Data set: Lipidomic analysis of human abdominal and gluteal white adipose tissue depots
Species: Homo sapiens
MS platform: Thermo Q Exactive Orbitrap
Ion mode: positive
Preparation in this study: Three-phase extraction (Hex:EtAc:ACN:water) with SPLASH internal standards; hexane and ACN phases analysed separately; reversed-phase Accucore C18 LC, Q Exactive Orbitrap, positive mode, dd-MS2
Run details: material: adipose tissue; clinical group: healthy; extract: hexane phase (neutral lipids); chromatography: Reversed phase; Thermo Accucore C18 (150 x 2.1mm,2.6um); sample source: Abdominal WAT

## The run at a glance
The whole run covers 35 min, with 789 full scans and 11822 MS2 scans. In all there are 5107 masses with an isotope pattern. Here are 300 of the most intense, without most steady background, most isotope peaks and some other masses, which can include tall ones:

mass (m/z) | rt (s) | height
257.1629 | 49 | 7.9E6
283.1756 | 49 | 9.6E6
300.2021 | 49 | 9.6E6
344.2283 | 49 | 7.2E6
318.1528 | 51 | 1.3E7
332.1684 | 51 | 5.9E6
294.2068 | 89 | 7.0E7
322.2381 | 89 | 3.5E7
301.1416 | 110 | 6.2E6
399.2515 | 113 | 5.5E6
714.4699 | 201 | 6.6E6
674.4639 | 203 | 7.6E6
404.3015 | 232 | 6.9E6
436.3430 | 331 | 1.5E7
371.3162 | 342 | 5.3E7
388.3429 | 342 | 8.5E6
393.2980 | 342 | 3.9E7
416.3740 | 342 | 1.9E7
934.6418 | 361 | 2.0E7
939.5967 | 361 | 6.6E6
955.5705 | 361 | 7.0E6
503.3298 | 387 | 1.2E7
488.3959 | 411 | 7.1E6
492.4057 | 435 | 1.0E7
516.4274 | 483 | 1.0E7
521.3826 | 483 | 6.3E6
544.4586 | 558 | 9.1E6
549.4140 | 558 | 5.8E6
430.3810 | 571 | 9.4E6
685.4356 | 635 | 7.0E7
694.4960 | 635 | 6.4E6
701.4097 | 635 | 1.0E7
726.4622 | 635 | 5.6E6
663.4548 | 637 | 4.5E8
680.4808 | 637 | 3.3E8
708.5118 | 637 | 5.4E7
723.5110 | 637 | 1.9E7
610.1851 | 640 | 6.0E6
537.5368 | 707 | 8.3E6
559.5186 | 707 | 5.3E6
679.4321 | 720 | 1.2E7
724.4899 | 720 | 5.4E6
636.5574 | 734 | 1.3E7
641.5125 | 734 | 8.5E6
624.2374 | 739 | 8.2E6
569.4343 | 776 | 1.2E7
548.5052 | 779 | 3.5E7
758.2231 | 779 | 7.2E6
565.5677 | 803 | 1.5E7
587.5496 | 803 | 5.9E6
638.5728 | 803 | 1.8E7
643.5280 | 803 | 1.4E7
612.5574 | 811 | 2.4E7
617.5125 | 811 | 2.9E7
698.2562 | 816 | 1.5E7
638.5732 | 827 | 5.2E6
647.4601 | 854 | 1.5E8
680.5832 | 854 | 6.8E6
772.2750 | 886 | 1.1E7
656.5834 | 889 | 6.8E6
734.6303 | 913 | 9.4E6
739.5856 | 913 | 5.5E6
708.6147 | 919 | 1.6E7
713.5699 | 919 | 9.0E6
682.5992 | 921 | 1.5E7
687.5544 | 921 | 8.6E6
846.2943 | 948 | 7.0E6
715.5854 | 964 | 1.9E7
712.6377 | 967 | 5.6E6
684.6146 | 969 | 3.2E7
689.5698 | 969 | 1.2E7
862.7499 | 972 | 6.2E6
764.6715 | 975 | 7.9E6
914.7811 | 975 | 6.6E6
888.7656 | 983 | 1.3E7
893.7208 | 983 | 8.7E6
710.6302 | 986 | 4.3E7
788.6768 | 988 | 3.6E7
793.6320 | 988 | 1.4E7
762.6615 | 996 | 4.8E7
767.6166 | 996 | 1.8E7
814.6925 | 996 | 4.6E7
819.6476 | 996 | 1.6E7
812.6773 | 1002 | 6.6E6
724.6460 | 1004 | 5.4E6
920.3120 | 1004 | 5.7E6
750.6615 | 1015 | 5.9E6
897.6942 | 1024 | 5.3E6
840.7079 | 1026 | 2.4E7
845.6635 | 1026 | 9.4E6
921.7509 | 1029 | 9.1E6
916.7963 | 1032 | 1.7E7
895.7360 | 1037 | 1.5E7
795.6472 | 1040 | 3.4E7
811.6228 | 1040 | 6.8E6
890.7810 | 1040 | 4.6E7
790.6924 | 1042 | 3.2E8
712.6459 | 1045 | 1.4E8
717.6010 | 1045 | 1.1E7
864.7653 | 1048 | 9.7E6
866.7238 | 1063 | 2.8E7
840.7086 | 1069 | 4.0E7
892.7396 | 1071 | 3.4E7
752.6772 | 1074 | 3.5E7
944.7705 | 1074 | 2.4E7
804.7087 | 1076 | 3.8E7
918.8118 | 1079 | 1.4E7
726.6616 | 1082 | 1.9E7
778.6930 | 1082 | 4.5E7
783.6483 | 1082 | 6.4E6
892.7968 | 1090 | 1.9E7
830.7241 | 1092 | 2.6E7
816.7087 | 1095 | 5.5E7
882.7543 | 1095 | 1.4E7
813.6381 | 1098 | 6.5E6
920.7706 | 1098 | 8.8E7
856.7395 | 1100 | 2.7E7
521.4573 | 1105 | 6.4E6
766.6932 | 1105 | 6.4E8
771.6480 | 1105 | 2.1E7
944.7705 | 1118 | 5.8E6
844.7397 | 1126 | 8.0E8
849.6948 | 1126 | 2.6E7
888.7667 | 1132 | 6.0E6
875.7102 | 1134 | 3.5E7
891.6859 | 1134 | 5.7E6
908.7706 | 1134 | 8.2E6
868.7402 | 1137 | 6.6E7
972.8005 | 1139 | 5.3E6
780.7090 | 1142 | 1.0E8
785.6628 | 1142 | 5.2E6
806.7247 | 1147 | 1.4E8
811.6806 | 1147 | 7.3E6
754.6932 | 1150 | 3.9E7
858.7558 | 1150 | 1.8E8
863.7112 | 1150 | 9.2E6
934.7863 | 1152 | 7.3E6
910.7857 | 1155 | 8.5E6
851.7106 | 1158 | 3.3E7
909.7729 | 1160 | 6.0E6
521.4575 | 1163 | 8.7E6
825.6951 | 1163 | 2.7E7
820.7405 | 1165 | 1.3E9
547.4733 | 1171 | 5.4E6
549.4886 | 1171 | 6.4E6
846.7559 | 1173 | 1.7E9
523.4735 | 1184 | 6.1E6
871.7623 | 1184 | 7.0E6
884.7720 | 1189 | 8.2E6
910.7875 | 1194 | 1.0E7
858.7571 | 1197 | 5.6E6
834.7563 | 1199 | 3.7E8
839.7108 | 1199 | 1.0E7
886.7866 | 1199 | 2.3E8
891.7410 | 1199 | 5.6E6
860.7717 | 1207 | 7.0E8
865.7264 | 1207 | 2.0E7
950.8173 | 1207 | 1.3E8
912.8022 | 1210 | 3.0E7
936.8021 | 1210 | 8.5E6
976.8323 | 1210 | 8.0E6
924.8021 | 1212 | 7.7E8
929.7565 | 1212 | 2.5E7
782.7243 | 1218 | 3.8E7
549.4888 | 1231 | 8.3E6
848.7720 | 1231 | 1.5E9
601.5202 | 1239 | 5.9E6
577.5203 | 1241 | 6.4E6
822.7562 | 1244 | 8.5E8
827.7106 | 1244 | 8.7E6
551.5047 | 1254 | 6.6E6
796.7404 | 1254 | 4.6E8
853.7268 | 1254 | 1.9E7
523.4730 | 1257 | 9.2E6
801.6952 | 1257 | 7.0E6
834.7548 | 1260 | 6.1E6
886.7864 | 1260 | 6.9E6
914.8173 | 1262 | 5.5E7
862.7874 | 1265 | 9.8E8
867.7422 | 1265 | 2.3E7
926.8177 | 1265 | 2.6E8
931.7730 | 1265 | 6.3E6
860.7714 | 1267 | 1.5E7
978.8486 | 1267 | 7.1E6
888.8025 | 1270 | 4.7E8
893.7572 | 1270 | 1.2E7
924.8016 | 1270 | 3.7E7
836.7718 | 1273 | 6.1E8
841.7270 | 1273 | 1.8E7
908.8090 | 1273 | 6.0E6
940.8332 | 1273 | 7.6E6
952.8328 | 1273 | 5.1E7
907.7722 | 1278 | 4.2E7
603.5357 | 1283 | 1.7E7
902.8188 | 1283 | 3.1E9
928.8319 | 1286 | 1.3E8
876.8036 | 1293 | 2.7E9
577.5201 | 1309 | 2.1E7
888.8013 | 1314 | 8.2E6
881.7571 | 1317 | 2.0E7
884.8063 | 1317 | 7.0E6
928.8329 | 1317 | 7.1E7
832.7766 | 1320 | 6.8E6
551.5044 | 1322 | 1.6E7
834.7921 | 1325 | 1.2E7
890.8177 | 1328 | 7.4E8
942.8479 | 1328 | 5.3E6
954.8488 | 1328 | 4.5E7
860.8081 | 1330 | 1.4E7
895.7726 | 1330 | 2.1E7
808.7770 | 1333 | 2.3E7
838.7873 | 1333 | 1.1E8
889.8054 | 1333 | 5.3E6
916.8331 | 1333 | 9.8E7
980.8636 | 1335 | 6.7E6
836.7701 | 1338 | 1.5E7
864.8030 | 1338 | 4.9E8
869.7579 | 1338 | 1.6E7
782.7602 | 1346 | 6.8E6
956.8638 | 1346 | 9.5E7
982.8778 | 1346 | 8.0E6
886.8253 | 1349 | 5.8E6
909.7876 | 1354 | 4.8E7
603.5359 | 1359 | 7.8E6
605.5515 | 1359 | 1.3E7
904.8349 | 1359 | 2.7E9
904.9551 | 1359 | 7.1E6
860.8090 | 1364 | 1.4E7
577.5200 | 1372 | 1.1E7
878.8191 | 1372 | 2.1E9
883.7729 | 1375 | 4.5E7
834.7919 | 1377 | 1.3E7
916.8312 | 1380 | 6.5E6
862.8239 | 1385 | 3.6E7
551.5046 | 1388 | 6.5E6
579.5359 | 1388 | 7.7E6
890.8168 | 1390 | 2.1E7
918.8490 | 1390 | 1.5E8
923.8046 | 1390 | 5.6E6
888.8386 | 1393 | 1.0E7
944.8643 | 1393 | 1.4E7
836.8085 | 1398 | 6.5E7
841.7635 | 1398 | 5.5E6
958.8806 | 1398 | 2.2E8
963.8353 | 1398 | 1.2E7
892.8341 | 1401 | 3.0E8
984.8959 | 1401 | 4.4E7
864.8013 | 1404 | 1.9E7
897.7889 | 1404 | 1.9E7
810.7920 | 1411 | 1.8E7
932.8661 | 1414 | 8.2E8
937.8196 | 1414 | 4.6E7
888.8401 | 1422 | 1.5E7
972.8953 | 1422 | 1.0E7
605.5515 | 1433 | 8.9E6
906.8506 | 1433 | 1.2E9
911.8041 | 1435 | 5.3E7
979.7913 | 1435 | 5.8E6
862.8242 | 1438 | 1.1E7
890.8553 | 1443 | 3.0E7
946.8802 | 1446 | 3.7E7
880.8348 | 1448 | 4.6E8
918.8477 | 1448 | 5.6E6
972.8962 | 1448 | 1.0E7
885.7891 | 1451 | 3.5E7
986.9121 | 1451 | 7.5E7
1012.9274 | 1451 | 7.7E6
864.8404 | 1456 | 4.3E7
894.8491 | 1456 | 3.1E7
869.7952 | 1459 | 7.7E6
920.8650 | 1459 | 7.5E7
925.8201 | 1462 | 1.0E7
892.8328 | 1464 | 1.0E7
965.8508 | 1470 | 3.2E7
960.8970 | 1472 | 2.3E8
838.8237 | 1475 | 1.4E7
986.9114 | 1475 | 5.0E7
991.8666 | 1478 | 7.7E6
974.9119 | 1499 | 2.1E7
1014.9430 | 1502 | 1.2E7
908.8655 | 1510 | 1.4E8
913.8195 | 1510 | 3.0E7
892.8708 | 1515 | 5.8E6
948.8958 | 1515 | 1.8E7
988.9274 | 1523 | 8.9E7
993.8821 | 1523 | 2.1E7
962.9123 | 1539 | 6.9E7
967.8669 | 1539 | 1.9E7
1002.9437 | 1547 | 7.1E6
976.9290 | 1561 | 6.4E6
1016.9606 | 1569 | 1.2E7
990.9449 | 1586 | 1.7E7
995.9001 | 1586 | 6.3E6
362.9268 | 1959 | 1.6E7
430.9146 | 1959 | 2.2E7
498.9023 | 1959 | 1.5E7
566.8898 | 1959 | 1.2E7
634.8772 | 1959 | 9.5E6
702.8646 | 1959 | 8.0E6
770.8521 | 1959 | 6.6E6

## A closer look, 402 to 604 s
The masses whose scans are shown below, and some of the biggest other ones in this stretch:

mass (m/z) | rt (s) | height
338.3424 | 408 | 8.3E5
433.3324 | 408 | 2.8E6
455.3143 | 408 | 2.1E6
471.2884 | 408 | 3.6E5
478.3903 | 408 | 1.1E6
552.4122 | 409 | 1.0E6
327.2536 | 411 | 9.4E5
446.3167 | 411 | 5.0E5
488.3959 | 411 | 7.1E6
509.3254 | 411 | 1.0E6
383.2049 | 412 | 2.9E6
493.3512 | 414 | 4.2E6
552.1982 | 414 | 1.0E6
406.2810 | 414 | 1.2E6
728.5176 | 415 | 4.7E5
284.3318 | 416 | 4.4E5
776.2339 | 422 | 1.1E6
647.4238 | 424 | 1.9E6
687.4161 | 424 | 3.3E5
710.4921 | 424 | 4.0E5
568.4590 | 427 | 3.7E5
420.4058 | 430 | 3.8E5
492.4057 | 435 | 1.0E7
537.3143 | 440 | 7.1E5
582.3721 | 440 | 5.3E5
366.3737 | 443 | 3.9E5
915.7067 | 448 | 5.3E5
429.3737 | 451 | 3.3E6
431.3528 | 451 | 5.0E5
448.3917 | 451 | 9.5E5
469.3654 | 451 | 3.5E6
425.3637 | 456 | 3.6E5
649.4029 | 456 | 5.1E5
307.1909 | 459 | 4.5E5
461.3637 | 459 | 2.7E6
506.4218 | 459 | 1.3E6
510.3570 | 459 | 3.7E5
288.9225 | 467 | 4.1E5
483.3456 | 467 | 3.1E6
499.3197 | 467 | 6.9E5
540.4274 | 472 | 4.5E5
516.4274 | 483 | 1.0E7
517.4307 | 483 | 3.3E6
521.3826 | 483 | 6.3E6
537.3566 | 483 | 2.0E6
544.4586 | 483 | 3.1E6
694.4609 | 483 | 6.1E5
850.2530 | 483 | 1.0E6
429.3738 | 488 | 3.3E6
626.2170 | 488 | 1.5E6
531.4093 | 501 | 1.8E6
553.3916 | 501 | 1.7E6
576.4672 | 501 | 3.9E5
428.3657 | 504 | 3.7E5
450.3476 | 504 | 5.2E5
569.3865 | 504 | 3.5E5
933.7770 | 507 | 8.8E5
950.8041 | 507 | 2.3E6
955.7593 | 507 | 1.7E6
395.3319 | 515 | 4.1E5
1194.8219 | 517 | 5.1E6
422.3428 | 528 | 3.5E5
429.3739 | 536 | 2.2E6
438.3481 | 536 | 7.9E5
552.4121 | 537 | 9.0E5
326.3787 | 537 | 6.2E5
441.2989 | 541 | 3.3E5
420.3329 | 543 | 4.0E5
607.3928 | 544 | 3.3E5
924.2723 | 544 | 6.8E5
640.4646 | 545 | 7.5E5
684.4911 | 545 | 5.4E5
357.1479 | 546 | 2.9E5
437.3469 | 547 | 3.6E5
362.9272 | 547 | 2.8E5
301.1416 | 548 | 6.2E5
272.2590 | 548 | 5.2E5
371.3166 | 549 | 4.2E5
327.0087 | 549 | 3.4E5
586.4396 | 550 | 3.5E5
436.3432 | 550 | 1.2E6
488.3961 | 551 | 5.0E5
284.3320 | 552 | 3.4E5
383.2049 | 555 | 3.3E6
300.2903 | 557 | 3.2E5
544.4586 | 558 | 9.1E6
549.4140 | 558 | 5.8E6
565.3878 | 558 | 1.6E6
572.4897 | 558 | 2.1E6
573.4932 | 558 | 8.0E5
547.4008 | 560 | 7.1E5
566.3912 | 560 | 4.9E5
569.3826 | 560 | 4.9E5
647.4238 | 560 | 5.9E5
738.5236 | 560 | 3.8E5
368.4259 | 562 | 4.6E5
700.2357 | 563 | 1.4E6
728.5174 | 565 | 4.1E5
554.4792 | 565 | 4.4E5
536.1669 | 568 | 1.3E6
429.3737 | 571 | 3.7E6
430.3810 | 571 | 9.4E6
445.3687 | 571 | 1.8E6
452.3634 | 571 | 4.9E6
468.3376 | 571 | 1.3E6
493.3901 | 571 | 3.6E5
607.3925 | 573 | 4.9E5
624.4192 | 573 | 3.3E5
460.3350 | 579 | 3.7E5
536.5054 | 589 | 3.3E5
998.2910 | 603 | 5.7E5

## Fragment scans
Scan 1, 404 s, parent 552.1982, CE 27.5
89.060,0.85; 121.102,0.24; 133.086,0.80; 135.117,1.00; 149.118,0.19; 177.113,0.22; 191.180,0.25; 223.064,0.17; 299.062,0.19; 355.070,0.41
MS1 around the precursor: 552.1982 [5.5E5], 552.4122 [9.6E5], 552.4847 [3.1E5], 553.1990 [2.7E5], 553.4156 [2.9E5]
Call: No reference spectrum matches. Formula: undetermined. By mass alone: 133.086 C6H13O3+, 89.060 C4H9O2+. The spectrum may be mixed.

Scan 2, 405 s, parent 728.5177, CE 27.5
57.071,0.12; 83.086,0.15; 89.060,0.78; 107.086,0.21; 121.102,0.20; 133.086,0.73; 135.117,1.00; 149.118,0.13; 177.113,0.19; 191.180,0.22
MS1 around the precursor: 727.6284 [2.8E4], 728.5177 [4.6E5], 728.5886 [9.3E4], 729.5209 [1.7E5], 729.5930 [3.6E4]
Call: Tentative composition C36H74NO13+. The call may need more than this one scan.
Possible structures for C36H70O13 [M+NH4]+ (probability):
- CCCCCCCCCC(=O)OCCOCCOCCOCCOCCOCCOCCOCCOCCOCCOC(=O)CCCCC 12%
- CCCCC(CC)C(=O)OCCOCCOCCOCCOCCOCCOCCOCCOCCOCCOC(=O)C(CC)CCCC 8%
- CCCCCCCC(=O)OCCOCCOCCOCCOCCOCCOCCOCCOCCOCCOC(=O)C(CC)CCCC 4%
- other 76%
Peak assignments:
- 191.180 C14H23+
- 177.113 C8H17O4+
- 133.086 C6H13O3+
- 107.086 C8H11+
- 89.060 C4H9O2+
- 83.086 C6H11+
- 57.071 C4H9+

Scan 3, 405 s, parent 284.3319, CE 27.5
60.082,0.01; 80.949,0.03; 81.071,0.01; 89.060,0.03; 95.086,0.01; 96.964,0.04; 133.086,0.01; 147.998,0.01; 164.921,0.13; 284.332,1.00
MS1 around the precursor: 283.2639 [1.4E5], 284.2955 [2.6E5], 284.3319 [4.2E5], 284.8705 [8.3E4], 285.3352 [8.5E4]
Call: Tentative composition C19H42N+. The call may need more than this one scan. The spectrum may be mixed.

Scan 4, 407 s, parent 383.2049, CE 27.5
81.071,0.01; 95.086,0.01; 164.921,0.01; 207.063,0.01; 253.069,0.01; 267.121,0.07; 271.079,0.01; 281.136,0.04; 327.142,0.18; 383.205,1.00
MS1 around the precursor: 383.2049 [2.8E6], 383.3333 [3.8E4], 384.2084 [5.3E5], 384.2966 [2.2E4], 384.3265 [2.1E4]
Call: Likely Tributyl citrate, CCCCOC(=O)CC(O)(CC(=O)OCCCC)C(=O)OCCCC (C18H32O7, [M+Na]+). Class: Carboxylic acids and derivatives.
Possible structures for C18H32O7 [M+Na]+ (probability):
- Tributyl citrate, CCCCOC(=O)CC(O)(CC(=O)OCCCC)C(=O)OCCCC 88%
- tris(2-methylpropyl) 2-hydroxypropane-1,2,3-tricarboxylate, CC(C)COC(=O)CC(O)(CC(=O)OCC(C)C)C(=O)OCC(C)C 6%
- other 6%
Peak assignments:
- 383.205 precursor
- 327.142 C14H24NaO7+ (C4H8 lost)
- 281.136 C13H22NaO5+
- 267.121 C12H20NaO5+
- 207.063 C9H12NaO4+
- 95.086 C7H11+

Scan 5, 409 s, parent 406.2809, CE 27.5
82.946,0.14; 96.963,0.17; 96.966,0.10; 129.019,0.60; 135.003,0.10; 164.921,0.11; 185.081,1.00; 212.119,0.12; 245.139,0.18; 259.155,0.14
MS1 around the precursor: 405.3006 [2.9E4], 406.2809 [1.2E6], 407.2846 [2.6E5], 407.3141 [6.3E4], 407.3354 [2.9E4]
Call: Likely formula C20H36O7 ([M+NH4]+, ion C20H40NO7+). A better scan would help confirm this.
Possible structures for C20H36O7 [M+NH4]+ (probability):
- CCCCCCOC(=O)C(O)(CC(=O)OCCCC)CC(=O)OCCCC 16%
- CCCCCCOC(=O)CC(O)(CC(=O)OCCCC)C(=O)OCCCC (in silico) 9%
- other 75%
Peak assignments:
- 259.155 C13H23O5+
- 245.139 C12H21O5+
- 185.081 C9H13O4+
- 129.019 C5H5O4+

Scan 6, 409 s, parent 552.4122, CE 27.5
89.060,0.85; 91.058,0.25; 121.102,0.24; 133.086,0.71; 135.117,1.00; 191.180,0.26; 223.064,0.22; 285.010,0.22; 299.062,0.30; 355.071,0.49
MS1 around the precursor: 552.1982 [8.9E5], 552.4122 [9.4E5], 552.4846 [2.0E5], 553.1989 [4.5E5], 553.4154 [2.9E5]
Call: Tentative composition C28H58NO9+. The call may need more than this one scan. The spectrum may be mixed.
Possible structures for C28H54O9 [M+NH4]+ (probability):
- CCCCCCCCCCCCCOCCOCCOCCOCCOCCOC(=O)CCC(=O)OC (in silico) 10%
- other 90%
Peak assignments:
- 191.180 C14H23+
- 133.086 C6H13O3+
- 89.060 C4H9O2+

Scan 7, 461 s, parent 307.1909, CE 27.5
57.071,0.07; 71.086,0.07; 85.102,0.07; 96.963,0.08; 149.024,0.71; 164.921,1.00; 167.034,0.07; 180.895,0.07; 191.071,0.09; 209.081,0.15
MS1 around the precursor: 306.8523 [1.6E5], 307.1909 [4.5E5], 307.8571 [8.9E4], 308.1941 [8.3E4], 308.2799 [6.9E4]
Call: Likely formula C18H26O4 ([M+H]+, ion C18H27O4+). Some main peaks are unassigned, so the spectrum may be mixed.

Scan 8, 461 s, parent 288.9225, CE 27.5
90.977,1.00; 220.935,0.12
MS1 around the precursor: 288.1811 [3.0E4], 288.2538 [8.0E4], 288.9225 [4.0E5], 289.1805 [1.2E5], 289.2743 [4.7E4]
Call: Likely inorganic or metal-containing ion.

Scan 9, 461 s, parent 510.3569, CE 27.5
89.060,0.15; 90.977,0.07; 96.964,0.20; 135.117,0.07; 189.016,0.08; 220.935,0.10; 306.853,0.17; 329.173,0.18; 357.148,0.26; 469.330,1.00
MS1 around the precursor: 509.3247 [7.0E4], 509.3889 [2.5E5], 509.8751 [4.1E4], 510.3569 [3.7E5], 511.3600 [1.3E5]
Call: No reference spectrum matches. Ranked ion formulas (unconfirmed): C25H53NO7P+, score 0.37. By mass alone: 89.060 C4H9O2+.

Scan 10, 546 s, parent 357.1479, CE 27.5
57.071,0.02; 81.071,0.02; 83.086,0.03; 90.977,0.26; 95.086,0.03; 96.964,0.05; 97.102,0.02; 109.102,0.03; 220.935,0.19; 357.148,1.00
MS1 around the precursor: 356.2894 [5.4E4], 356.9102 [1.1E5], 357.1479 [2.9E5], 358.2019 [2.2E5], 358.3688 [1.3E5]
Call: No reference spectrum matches. Formula: undetermined. By mass alone: 109.102 C8H13+, 97.102 C7H13+, 95.086 C7H11+, 83.086 C6H11+, 81.071 C6H9+.

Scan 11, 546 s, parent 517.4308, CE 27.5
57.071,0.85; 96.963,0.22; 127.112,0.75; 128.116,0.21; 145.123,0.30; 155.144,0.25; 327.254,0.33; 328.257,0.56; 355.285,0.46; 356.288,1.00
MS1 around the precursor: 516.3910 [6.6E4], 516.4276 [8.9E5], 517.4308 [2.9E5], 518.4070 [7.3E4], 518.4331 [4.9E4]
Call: The ion is C29H58NO6+. Class: Glycerolipids. What was isolated is the M+1 isotope of that ion.

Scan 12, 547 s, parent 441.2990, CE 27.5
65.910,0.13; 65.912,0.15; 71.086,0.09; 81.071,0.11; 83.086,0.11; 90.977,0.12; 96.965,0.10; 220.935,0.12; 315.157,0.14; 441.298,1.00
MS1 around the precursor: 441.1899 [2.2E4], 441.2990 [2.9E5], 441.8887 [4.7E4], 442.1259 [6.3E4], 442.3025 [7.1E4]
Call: The ion is C26H42NaO4+. Class: Benzene and substituted derivatives. Another ion of the same compound would help confirm this.
Peak assignments:
- 441.298 precursor
- 83.086 C6H11+
- 81.071 C6H9+
- 71.086 C5H11+

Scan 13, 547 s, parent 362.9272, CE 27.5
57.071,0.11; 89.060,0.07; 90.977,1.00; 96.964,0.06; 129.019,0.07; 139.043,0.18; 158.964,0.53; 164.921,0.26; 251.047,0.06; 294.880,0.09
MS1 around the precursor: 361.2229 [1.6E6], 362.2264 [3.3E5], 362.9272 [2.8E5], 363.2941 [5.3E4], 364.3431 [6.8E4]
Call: Likely salt cluster ion.

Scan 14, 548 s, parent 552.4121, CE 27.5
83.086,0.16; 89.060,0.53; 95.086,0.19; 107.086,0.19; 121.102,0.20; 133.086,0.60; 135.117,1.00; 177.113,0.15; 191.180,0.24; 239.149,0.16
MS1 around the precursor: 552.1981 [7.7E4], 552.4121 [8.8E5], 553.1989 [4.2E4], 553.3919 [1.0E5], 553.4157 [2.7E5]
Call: Tentative composition C28H58NO9+.
Peak assignments:
- 239.149 C10H23O6+
- 191.180 C14H23+
- 177.113 C8H17O4+
- 133.086 C6H13O3+
- 107.086 C8H11+
- 95.086 C7H11+
- 89.060 C4H9O2+
- 83.086 C6H11+

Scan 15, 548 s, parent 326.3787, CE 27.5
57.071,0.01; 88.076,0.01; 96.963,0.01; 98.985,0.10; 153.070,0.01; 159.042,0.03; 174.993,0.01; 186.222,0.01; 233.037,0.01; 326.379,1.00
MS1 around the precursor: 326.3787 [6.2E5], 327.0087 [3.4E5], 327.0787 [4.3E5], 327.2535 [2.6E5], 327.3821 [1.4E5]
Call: Tentative composition C22H48N+.

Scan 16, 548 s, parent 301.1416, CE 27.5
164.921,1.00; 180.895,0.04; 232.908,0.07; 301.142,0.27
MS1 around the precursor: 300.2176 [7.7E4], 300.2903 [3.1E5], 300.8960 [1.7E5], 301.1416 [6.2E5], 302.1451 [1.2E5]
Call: The ion is C16H22NaO4+. Another ion of the same compound would help confirm this. Some main peaks are unassigned, so the spectrum may be mixed.

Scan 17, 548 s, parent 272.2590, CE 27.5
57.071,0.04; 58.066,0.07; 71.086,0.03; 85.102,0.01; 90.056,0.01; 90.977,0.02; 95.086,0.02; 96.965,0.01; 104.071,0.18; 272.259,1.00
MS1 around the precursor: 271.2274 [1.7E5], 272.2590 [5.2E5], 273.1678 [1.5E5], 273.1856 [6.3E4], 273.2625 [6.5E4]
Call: [M+H]+ of C16H33NO2; a weak lead is 2-(Dodecyldimethylammonio)acetate, CCCCCCCCCCCC[N+](C)(C)CC(=O)[O-] or something close to it. Class: Carboxylic acids and derivatives.
Peak assignments:
- 272.259 precursor
- 104.071 C4H10NO2+
- 95.086 C7H11+
- 90.056 C3H8NO2+
- 85.102 C6H13+
- 71.086 C5H11+
- 58.066 C3H8N+
- 57.071 C4H9+

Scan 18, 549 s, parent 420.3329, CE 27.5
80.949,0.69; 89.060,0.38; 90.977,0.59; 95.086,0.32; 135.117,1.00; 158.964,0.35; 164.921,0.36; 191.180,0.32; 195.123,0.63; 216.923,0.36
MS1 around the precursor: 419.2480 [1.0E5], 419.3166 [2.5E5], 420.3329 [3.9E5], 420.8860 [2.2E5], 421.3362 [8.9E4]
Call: Tentative composition C22H46NO6+.
Peak assignments:
- 195.123 C8H19O5+
- 191.180 C14H23+
- 95.086 C7H11+

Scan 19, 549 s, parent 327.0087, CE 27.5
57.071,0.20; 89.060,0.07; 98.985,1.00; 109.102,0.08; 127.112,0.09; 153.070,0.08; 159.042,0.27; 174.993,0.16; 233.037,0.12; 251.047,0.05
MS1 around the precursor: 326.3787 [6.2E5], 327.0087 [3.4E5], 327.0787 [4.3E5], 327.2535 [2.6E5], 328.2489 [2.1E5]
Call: Tentative composition C9H19Cl3O4P+. The spectrum may be mixed.

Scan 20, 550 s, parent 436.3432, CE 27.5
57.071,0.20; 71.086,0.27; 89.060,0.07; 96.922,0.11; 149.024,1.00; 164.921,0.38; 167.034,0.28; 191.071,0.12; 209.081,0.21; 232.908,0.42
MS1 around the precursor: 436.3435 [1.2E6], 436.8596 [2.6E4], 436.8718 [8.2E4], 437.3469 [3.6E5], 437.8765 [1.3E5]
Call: [M+NH4]+ of C26H42O4; a weak lead is Diisononyl phthalate, CC(C)CCCCCCOC(=O)c1ccccc1C(=O)OCCCCCCC(C)C or something close to it. Class: Benzene and substituted derivatives.
Possible structures for C26H42O4 [M+NH4]+ (probability):
- Diisononyl phthalate, CC(C)CCCCCCOC(=O)c1ccccc1C(=O)OCCCCCCC(C)C 27%
- 3-O-pentadecyl 1-O-propyl benzene-1,3-dicarboxylate, CCCCCCCCCCCCCCCOC(=O)c1cccc(C(=O)OCCC)c1 3%
- Dinonyl phthalate, CCCCCCCCCOC(=O)c1ccccc1C(=O)OCCCCCCCCC 3%
- Octyl decyl phthalate, CCCCCCCCCCOC(=O)c1ccccc1C(=O)OCCCCCCCC 3%
- other 64%
Peak assignments:
- 209.081 C11H13O4+
- 191.071 C11H11O3+
- 167.034 C8H7O4+
- 149.024 C8H5O3+
- 71.086 C5H11+
- 57.071 C4H9+

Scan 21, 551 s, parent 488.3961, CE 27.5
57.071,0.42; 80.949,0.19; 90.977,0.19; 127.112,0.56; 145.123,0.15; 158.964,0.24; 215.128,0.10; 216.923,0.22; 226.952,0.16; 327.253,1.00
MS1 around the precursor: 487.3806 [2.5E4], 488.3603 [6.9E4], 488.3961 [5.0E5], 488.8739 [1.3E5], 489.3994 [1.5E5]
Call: Tentative composition C27H54NO6+.
Peak assignments:
- 327.253 C19H35O4+
- 215.128 C11H19O4+
- 145.123 C8H17O2+
- 127.112 C8H15O+
- 57.071 C4H9+

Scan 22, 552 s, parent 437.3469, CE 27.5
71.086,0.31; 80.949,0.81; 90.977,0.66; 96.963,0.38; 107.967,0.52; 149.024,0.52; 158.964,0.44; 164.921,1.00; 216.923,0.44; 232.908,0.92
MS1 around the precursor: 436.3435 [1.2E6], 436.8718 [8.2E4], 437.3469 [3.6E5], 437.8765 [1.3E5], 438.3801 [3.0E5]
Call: The ion is C26H46NO4+. What was isolated is the M+1 isotope of that ion.

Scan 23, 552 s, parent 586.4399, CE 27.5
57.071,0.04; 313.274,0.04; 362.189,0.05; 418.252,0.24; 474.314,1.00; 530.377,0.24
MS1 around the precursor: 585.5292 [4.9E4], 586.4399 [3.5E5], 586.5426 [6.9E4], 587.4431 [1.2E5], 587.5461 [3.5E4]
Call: Likely formula C36H60NO3P ([M+H]+, ion C36H61NO3P+). Class: Benzene and substituted derivatives.
Possible structures for C36H60NO3P [M+H]+ (probability):
- CCCCN(CCCC)P(=O)(Oc1ccc(C(C)(C)C)cc1C(C)(C)C)Oc1ccc(C(C)(C)C)cc1C(C)(C)C (in silico) 11%
- CC(C)(C)c1cc(C(C)(C)C)c(OP(N)(=O)Oc2c(C(C)(C)C)cc(C(C)(C)C)cc2C(C)(C)C)c(C(C)(C)C)c1 (in silico) 3%
- other 86%
Peak assignments:
- 530.377 C32H53NO3P+ (C4H8 lost)
- 474.314 C28H45NO3P+
- 418.252 C24H37NO3P+
- 362.189 C20H29NO3P+

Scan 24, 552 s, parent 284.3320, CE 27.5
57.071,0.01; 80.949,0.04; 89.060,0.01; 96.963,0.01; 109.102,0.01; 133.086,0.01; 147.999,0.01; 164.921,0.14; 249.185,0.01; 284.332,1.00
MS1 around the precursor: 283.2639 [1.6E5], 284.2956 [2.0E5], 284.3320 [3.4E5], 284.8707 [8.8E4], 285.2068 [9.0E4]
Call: Tentative composition C19H42N+. The call may need more than this one scan. The spectrum may be mixed.

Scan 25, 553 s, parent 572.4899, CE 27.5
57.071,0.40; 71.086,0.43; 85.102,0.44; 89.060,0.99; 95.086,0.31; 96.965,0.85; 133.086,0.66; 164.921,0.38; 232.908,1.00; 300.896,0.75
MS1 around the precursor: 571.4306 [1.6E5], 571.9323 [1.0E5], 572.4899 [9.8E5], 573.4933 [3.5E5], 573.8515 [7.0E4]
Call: Tentative composition C33H66NO6+. Some main peaks are unassigned, so the spectrum may be mixed.

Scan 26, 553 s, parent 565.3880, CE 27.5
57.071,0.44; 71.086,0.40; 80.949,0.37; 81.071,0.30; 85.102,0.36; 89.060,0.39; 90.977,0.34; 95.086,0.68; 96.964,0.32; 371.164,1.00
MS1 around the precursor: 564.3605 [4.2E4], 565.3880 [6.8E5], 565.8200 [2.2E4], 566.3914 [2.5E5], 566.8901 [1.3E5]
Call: The ion is C31H58KO6+. Another ion of the same compound would help confirm this. Some main peaks are unassigned, so the spectrum may be mixed.

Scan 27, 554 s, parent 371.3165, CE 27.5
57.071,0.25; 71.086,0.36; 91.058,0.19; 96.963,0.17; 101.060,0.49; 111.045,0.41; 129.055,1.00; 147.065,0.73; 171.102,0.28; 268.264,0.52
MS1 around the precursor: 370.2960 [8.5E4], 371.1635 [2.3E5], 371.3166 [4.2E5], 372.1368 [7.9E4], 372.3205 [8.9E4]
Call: [M+H]+ of C22H42O4; best candidate, uncertain: Di(2-ethylhexyl) adipate, CCCCC(CC)COC(=O)CCCCC(=O)OCC(CC)CCCC. The spectrum may be mixed.
Possible structures for C22H42O4 [M+H]+ (probability):
- Di(2-ethylhexyl) adipate, CCCCC(CC)COC(=O)CCCCC(=O)OCC(CC)CCCC 67%
- Dioctyl adipate, CCCCCCCCOC(=O)CCCCC(=O)OCCCCCCCC 8%
- other 25%
Peak assignments:
- 171.102 C9H15O3+
- 147.065 C6H11O4+
- 129.055 C6H9O3+
- 111.045 C6H7O2+
- 101.060 C5H9O2+
- 71.086 C5H11+
- 57.071 C4H9+

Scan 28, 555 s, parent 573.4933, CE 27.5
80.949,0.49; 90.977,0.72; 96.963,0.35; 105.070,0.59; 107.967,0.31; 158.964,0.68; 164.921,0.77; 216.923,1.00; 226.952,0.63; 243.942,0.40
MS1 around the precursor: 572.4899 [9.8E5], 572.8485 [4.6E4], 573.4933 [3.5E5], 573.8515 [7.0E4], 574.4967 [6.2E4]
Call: Tentative composition C33H66NO6+. What was isolated is the M+1 isotope of that ion.

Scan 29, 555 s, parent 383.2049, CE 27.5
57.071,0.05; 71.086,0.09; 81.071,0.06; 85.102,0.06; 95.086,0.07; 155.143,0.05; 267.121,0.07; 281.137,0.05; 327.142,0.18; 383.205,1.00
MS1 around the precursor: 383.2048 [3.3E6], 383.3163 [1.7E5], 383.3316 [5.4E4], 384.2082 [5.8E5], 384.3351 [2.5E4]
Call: [M+Na]+ of C18H32O7; best candidate, uncertain: Tributyl citrate, CCCCOC(=O)CC(O)(CC(=O)OCCCC)C(=O)OCCCC.
Possible structures for C18H32O7 [M+Na]+ (probability):
- Tributyl citrate, CCCCOC(=O)CC(O)(CC(=O)OCCCC)C(=O)OCCCC 57%
- tris(2-methylpropyl) 2-hydroxypropane-1,2,3-tricarboxylate, CC(C)COC(=O)CC(O)(CC(=O)OCC(C)C)C(=O)OCC(C)C 16%
- other 27%
Peak assignments:
- 383.205 precursor
- 327.142 C14H24NaO7+ (C4H8 lost)
- 281.137 C13H22NaO5+
- 267.121 C12H20NaO5+
- 155.143 C10H19O+
- 95.086 C7H11+
- 85.102 C6H13+
- 81.071 C6H9+
- 71.086 C5H11+
- 57.071 C4H9+

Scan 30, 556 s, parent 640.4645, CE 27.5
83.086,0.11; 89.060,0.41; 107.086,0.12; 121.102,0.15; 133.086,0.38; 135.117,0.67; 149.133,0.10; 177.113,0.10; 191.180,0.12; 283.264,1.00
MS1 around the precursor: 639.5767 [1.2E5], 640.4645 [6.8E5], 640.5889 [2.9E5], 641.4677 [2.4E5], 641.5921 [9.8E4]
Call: Tentative composition C32H66NO11+. The call may need more than this one scan.
Possible structures for C32H62O11 [M+NH4]+ (probability):
- CCCCCCCCC(=O)OCCOCCOCCOCCOCCOCCOCCOCCOC(=O)CCCCCC 46%
- other 54%
Peak assignments:
- 283.264 C18H35O2+
- 191.180 C14H23+
- 177.113 C8H17O4+
- 133.086 C6H13O3+
- 107.086 C8H11+
- 89.060 C4H9O2+
- 83.086 C6H11+

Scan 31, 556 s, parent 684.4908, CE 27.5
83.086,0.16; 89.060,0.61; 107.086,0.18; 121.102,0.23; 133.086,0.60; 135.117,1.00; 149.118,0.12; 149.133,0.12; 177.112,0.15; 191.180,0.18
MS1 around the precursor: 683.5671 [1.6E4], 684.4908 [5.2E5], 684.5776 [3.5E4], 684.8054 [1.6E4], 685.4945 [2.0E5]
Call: Likely formula C34H66O12 ([M+NH4]+, ion C34H70NO12+).
Possible structures for C34H66O12 [M+NH4]+ (probability):
- CC(C)CC(C)(C#CC(C)(CC(C)C)OCCOCCOCCOCCOCCO)OCCOCCOCCOCCOCCO 35%
- other 65%
Peak assignments:
- 191.180 C14H23+
- 177.112 C8H17O4+
- 133.086 C6H13O3+
- 107.086 C8H11+
- 89.060 C4H9O2+
- 83.086 C6H11+

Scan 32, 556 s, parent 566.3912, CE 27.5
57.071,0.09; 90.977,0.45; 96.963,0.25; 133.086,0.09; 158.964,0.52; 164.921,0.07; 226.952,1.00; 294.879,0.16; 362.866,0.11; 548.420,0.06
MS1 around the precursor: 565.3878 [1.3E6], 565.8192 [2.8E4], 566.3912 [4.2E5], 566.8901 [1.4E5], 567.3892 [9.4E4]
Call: Tentative composition C29H58O8P+. What was isolated is the M+1 isotope of that ion.

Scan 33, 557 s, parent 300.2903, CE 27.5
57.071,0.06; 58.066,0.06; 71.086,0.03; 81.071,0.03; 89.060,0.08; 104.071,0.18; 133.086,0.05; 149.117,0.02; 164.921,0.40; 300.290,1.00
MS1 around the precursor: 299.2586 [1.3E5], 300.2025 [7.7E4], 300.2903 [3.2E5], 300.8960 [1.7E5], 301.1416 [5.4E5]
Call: The ion is C18H38NO2+.

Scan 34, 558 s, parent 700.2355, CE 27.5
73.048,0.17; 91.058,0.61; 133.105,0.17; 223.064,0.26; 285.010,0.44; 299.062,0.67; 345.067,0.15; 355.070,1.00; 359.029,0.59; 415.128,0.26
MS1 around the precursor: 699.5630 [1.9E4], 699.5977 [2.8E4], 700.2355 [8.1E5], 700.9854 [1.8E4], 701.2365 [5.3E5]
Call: Likely siloxane background ion.

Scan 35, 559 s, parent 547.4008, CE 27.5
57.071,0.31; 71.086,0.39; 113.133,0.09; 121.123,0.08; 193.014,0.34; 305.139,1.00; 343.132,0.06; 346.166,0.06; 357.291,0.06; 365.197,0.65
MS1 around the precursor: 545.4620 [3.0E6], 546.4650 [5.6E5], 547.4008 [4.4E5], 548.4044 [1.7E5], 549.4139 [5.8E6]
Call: Likely Tris(2-ethylhexyl)trimellitate, CCCCC(CC)COC(=O)c1ccc(C(=O)OCC(CC)CCCC)c(C(=O)OCC(CC)CCCC)c1 or a close isomer (C33H54O6, [M+H]+). Class: Benzene and substituted derivatives.
Possible structures for C33H54O6 [M+H]+ (probability):
- Tris(2-ethylhexyl)trimellitate, CCCCC(CC)COC(=O)c1ccc(C(=O)OCC(CC)CCCC)c(C(=O)OCC(CC)CCCC)c1 35%
- trioctyl benzene-1,2,4-tricarboxylate, CCCCCCCCOC(=O)c1ccc(C(=O)OCCCCCCCC)c(C(=O)OCCCCCCCC)c1 17%
- tris(6-methylheptyl) benzene-1,2,4-tricarboxylate, CC(C)CCCCCOC(=O)c1ccc(C(=O)OCCCCCC(C)C)c(C(=O)OCCCCCC(C)C)c1 12%
- tris(6-methylheptyl) benzene-1,3,5-tricarboxylate, CC(C)CCCCCOC(=O)c1cc(C(=O)OCCCCCC(C)C)cc(C(=O)OCCCCCC(C)C)c1 4%
- other 32%
Peak assignments:
- 365.197 C20H29O6+
- 305.139 C17H21O5+
- 193.014 C9H5O5+
- 113.133 C8H17+
- 71.086 C5H11+
- 57.071 C4H9+

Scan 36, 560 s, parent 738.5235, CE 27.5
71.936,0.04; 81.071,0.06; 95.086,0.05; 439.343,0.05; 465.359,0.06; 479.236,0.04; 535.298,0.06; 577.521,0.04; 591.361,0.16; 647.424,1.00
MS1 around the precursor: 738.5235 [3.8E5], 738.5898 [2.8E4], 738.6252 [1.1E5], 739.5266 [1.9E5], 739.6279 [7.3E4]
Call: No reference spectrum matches. Formula: undetermined. By mass alone: 95.086 C7H11+, 81.071 C6H9+.

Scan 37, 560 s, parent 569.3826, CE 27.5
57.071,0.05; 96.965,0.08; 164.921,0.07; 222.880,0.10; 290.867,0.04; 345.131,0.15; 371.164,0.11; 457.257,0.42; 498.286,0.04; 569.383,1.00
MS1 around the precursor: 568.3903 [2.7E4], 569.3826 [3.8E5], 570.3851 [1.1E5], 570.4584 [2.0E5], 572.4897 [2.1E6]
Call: Elutes with scan 35, and together they fit one molecule, C33H54O6, as [M+H]+ there and [M+Na]+ here. Likely Tris(2-ethylhexyl)trimellitate, CCCCC(CC)COC(=O)c1ccc(C(=O)OCC(CC)CCCC)c(C(=O)OCC(CC)CCCC)c1 or a close isomer (C33H54O6, [M+Na]+).

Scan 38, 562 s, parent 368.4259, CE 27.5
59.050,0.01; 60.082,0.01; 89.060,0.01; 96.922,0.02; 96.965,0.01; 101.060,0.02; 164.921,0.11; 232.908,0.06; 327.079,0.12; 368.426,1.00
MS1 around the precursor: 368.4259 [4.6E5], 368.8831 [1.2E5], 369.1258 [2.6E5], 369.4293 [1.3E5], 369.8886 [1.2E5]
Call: Tentative composition C25H54N+.

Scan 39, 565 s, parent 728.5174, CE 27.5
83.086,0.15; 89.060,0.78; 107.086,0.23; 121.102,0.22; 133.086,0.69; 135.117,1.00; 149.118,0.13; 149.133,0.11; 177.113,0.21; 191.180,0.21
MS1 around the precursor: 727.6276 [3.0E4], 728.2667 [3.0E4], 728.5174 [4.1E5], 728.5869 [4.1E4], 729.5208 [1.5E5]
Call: Tentative composition C36H74NO13+. The call may need more than this one scan.
Possible structures for C36H70O13 [M+NH4]+ (probability):
- CCCCCCCCCC(=O)OCCOCCOCCOCCOCCOCCOCCOCCOCCOCCOC(=O)CCCCC 12%
- CCCCC(CC)C(=O)OCCOCCOCCOCCOCCOCCOCCOCCOCCOCCOC(=O)C(CC)CCCC 8%
- CCCCCCCC(=O)OCCOCCOCCOCCOCCOCCOCCOCCOCCOCCOC(=O)C(CC)CCCC 4%
- other 76%
Peak assignments:
- 191.180 C14H23+
- 177.113 C8H17O4+
- 133.086 C6H13O3+
- 107.086 C8H11+
- 89.060 C4H9O2+
- 83.086 C6H11+

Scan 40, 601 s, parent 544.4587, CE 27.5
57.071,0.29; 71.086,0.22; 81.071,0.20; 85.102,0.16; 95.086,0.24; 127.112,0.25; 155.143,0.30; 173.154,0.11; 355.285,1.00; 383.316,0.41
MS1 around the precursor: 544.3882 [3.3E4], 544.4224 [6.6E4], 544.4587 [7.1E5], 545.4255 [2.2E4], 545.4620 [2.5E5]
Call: This mass peaks at the same time as that of scan 26, and together they fit one molecule, C31H58O6, as [M+K]+ there and [M+NH4]+ here. That would make the ion C31H62NO6+.
Peak assignments:
- 383.316 C23H43O4+
- 355.285 C21H39O4+
- 173.154 C10H21O2+
- 155.143 C10H19O+
- 127.112 C8H15O+
- 95.086 C7H11+
- 85.102 C6H13+
- 81.071 C6H9+
- 71.086 C5H11+
- 57.071 C4H9+

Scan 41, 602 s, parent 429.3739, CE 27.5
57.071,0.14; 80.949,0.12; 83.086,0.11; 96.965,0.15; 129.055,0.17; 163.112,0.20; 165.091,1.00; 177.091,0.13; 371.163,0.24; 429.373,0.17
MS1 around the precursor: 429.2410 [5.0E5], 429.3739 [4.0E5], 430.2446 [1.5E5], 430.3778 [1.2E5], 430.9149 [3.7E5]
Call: The ion is C29H49O2+.
Peak assignments:
- 429.373 precursor
- 177.091 C11H13O2+
- 165.091 C10H13O2+
- 163.112 C11H15O+
- 83.086 C6H11+
- 57.071 C4H9+

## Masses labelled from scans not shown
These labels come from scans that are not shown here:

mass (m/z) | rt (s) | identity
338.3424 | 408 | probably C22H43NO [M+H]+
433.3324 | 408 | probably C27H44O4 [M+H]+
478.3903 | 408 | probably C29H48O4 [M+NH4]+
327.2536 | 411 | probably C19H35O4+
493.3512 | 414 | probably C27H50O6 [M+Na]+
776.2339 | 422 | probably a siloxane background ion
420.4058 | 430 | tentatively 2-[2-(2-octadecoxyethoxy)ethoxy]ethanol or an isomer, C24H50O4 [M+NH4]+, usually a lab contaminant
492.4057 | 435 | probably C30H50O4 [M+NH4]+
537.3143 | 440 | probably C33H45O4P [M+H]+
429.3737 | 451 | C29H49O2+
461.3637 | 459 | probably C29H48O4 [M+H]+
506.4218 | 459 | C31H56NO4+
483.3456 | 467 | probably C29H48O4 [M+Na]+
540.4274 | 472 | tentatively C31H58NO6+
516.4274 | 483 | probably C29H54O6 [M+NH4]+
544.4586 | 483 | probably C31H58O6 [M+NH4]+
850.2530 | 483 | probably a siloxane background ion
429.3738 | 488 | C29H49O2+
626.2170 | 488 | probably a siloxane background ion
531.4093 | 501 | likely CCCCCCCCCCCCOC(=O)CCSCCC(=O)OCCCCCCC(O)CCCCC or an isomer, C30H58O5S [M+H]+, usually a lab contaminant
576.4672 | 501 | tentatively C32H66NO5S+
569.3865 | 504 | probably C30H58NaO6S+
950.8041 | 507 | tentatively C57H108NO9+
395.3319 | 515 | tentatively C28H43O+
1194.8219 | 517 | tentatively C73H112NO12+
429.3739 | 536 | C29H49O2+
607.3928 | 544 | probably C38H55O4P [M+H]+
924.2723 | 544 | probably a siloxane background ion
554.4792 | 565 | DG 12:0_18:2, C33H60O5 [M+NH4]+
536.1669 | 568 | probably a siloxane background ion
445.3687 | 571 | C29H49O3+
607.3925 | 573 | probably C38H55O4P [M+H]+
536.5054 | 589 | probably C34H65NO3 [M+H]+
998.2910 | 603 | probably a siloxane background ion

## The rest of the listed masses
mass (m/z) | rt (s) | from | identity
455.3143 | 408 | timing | probably [M+Na]+ of the molecule that gives 433.3324 (C27H44O4)
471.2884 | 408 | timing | probably [M+K]+ of the molecule that gives 433.3324 (C27H44O4)
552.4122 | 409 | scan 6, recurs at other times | tentatively C28H58NO9+ (the spectrum may be mixed) (perhaps background, or a peak's tail)
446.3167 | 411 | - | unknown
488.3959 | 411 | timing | probably [M+NH4]+ of the molecule that gives 493.3512 (C27H50O6)
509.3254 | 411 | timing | probably [M+K]+ of the molecule that gives 493.3512 (C27H50O6)
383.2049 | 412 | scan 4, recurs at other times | likely Tributyl citrate, C18H32O7 [M+Na]+, usually a lab contaminant (perhaps background, or a peak's tail)
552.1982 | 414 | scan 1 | unknown
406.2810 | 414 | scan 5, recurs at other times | probably C20H36O7 [M+NH4]+ (perhaps background, or a peak's tail)
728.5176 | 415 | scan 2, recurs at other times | tentatively C36H74NO13+ (perhaps background, or a peak's tail)
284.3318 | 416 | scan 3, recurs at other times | tentatively C19H42N+ (the spectrum may be mixed) (perhaps background, or a peak's tail)
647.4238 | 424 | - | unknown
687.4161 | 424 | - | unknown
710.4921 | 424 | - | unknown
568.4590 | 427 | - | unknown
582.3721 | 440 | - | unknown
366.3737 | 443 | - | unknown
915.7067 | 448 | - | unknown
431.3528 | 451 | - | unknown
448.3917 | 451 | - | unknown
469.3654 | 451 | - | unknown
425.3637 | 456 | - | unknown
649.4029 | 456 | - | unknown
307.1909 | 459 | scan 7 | probably C18H26O4 [M+H]+ (the spectrum may be mixed)
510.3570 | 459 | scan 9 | unknown
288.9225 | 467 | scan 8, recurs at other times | probably an inorganic or metal-containing ion (perhaps background, or a peak's tail)
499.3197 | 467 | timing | probably [M+K]+ of the molecule that gives 483.3456 (C29H48O4)
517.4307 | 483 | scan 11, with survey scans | probably an isotope peak of 516.4274
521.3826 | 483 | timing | probably [M+Na]+ of the molecule that gives 516.4274 (C29H54O6)
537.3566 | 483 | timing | probably [M+K]+ of the molecule that gives 516.4274 (C29H54O6)
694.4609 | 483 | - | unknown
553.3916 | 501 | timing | probably [M+Na]+ of the molecule that gives 531.4093 (likely CCCCCCCCCCCCOC(=O)CCSCCC(=O)OCCCCCCC(O)CCCCC or an isomer), usually a lab contaminant
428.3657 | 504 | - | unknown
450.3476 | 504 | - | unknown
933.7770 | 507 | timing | probably [M+H]+ of the molecule that gives 950.8041 (tentatively C57H104O9)
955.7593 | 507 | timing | probably [M+Na]+ of the molecule that gives 950.8041 (tentatively C57H104O9)
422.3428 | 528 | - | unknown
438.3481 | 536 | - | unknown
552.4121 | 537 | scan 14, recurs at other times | tentatively C28H58NO9+ (perhaps background, or a peak's tail)
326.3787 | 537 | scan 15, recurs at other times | tentatively C22H48N+ (perhaps background, or a peak's tail)
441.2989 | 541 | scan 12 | probably C26H42NaO4+
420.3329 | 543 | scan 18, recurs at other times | tentatively C22H46NO6+ (perhaps background, or a peak's tail)
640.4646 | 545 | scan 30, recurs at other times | tentatively C32H66NO11+ (perhaps background, or a peak's tail)
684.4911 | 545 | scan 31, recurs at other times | probably C34H66O12 [M+NH4]+ (perhaps background, or a peak's tail)
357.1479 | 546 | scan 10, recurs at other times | unknown (perhaps background, or a peak's tail)
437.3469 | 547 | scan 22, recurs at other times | perhaps an isotope peak of C26H46NO4+ (perhaps background, or a peak's tail)
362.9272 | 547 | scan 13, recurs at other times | probably a salt cluster ion (perhaps background, or a peak's tail)
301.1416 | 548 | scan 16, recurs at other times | probably C16H22NaO4+ (the spectrum may be mixed) (perhaps background, or a peak's tail)
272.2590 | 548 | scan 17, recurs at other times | tentatively 2-(Dodecyldimethylammonio)acetate or an isomer, C16H33NO2 [M+H]+, usually a lab contaminant (perhaps background, or a peak's tail)
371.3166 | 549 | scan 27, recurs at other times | tentatively Di(2-ethylhexyl) adipate, C22H42O4 [M+H]+ (the spectrum may be mixed), usually a lab contaminant (perhaps background, or a peak's tail)
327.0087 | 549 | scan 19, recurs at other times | tentatively C9H19Cl3O4P+ (the spectrum may be mixed) (perhaps background, or a peak's tail)
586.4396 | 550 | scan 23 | probably C36H60NO3P [M+H]+
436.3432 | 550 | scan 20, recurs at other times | tentatively Diisononyl phthalate or an isomer, C26H42O4 [M+NH4]+, usually a lab contaminant (perhaps background, or a peak's tail)
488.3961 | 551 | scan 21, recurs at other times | tentatively C27H54NO6+ (perhaps background, or a peak's tail)
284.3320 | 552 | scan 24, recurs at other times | tentatively C19H42N+ (the spectrum may be mixed) (perhaps background, or a peak's tail)
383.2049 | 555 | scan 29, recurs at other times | tentatively Tributyl citrate, C18H32O7 [M+Na]+, usually a lab contaminant (perhaps background, or a peak's tail)
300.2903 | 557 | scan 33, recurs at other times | probably C18H38NO2+ (perhaps background, or a peak's tail)
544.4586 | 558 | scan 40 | probably C31H58O6 [M+NH4]+
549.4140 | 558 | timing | probably [M+Na]+ of the molecule that gives 544.4586 (C31H58O6)
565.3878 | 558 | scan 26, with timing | probably [M+K]+ of the molecule that gives 544.4586 (C31H58O6)
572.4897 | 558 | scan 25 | tentatively C33H66NO6+ (the spectrum may be mixed)
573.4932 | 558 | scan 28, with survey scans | probably an isotope peak of 572.4897
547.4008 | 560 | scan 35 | likely Tris(2-ethylhexyl)trimellitate or an isomer, C33H54O6 [M+H]+, usually a lab contaminant
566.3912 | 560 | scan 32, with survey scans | probably an isotope peak of 565.3878
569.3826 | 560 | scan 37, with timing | probably [M+Na]+ of the molecule that gives 547.4008 (likely Tris(2-ethylhexyl)trimellitate or an isomer), usually a lab contaminant
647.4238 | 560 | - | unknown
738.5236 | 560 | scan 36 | unknown
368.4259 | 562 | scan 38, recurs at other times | tentatively C25H54N+ (perhaps background, or a peak's tail)
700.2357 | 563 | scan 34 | probably a siloxane background ion
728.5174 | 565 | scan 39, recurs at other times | tentatively C36H74NO13+ (perhaps background, or a peak's tail)
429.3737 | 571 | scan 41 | C29H49O2+
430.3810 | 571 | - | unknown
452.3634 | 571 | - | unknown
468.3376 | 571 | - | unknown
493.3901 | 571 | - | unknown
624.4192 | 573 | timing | probably [M+NH4]+ of the molecule that gives 607.3925 (C38H55O4P)
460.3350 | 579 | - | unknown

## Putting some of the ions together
- At 408 s, 3 masses probably come from one molecule, C27H44O4: 433.3324 [M+H]+, 455.3143 [M+Na]+ and 471.2884 [M+K]+.
- At 414 s, 3 masses probably come from one molecule, C27H50O6: 493.3512 [M+Na]+, 488.3959 [M+NH4]+ and 509.3254 [M+K]+.
- At 467 s, 2 masses probably come from one molecule, C29H48O4: 483.3456 [M+Na]+ and 499.3197 [M+K]+.
- At 483 s, 3 masses probably come from one molecule, C29H54O6: 516.4274 [M+NH4]+, 521.3826 [M+Na]+ and 537.3566 [M+K]+.
- At 501 s, 2 masses probably come from one molecule, likely CCCCCCCCCCCCOC(=O)CCSCCC(=O)OCCCCCCC(O)CCCCC or an isomer (C30H58O5S), usually a lab contaminant: 531.4093 [M+H]+ and 553.3916 [M+Na]+.
- At 507 s, 3 masses probably come from one molecule, C57H104O9: 950.8041 [M+NH4]+, 933.7770 [M+H]+ and 955.7593 [M+Na]+.
- At 558 s, 3 masses probably come from one molecule, C31H58O6: 544.4586 [M+NH4]+, 549.4140 [M+Na]+ and 565.3878 [M+K]+.
- At 560 s, 2 masses probably come from one molecule, likely Tris(2-ethylhexyl)trimellitate or an isomer (C33H54O6), usually a lab contaminant: 547.4008 [M+H]+ and 569.3826 [M+Na]+.
- At 573 s, 2 masses probably come from one molecule, C38H55O4P: 607.3925 [M+H]+ and 624.4192 [M+NH4]+.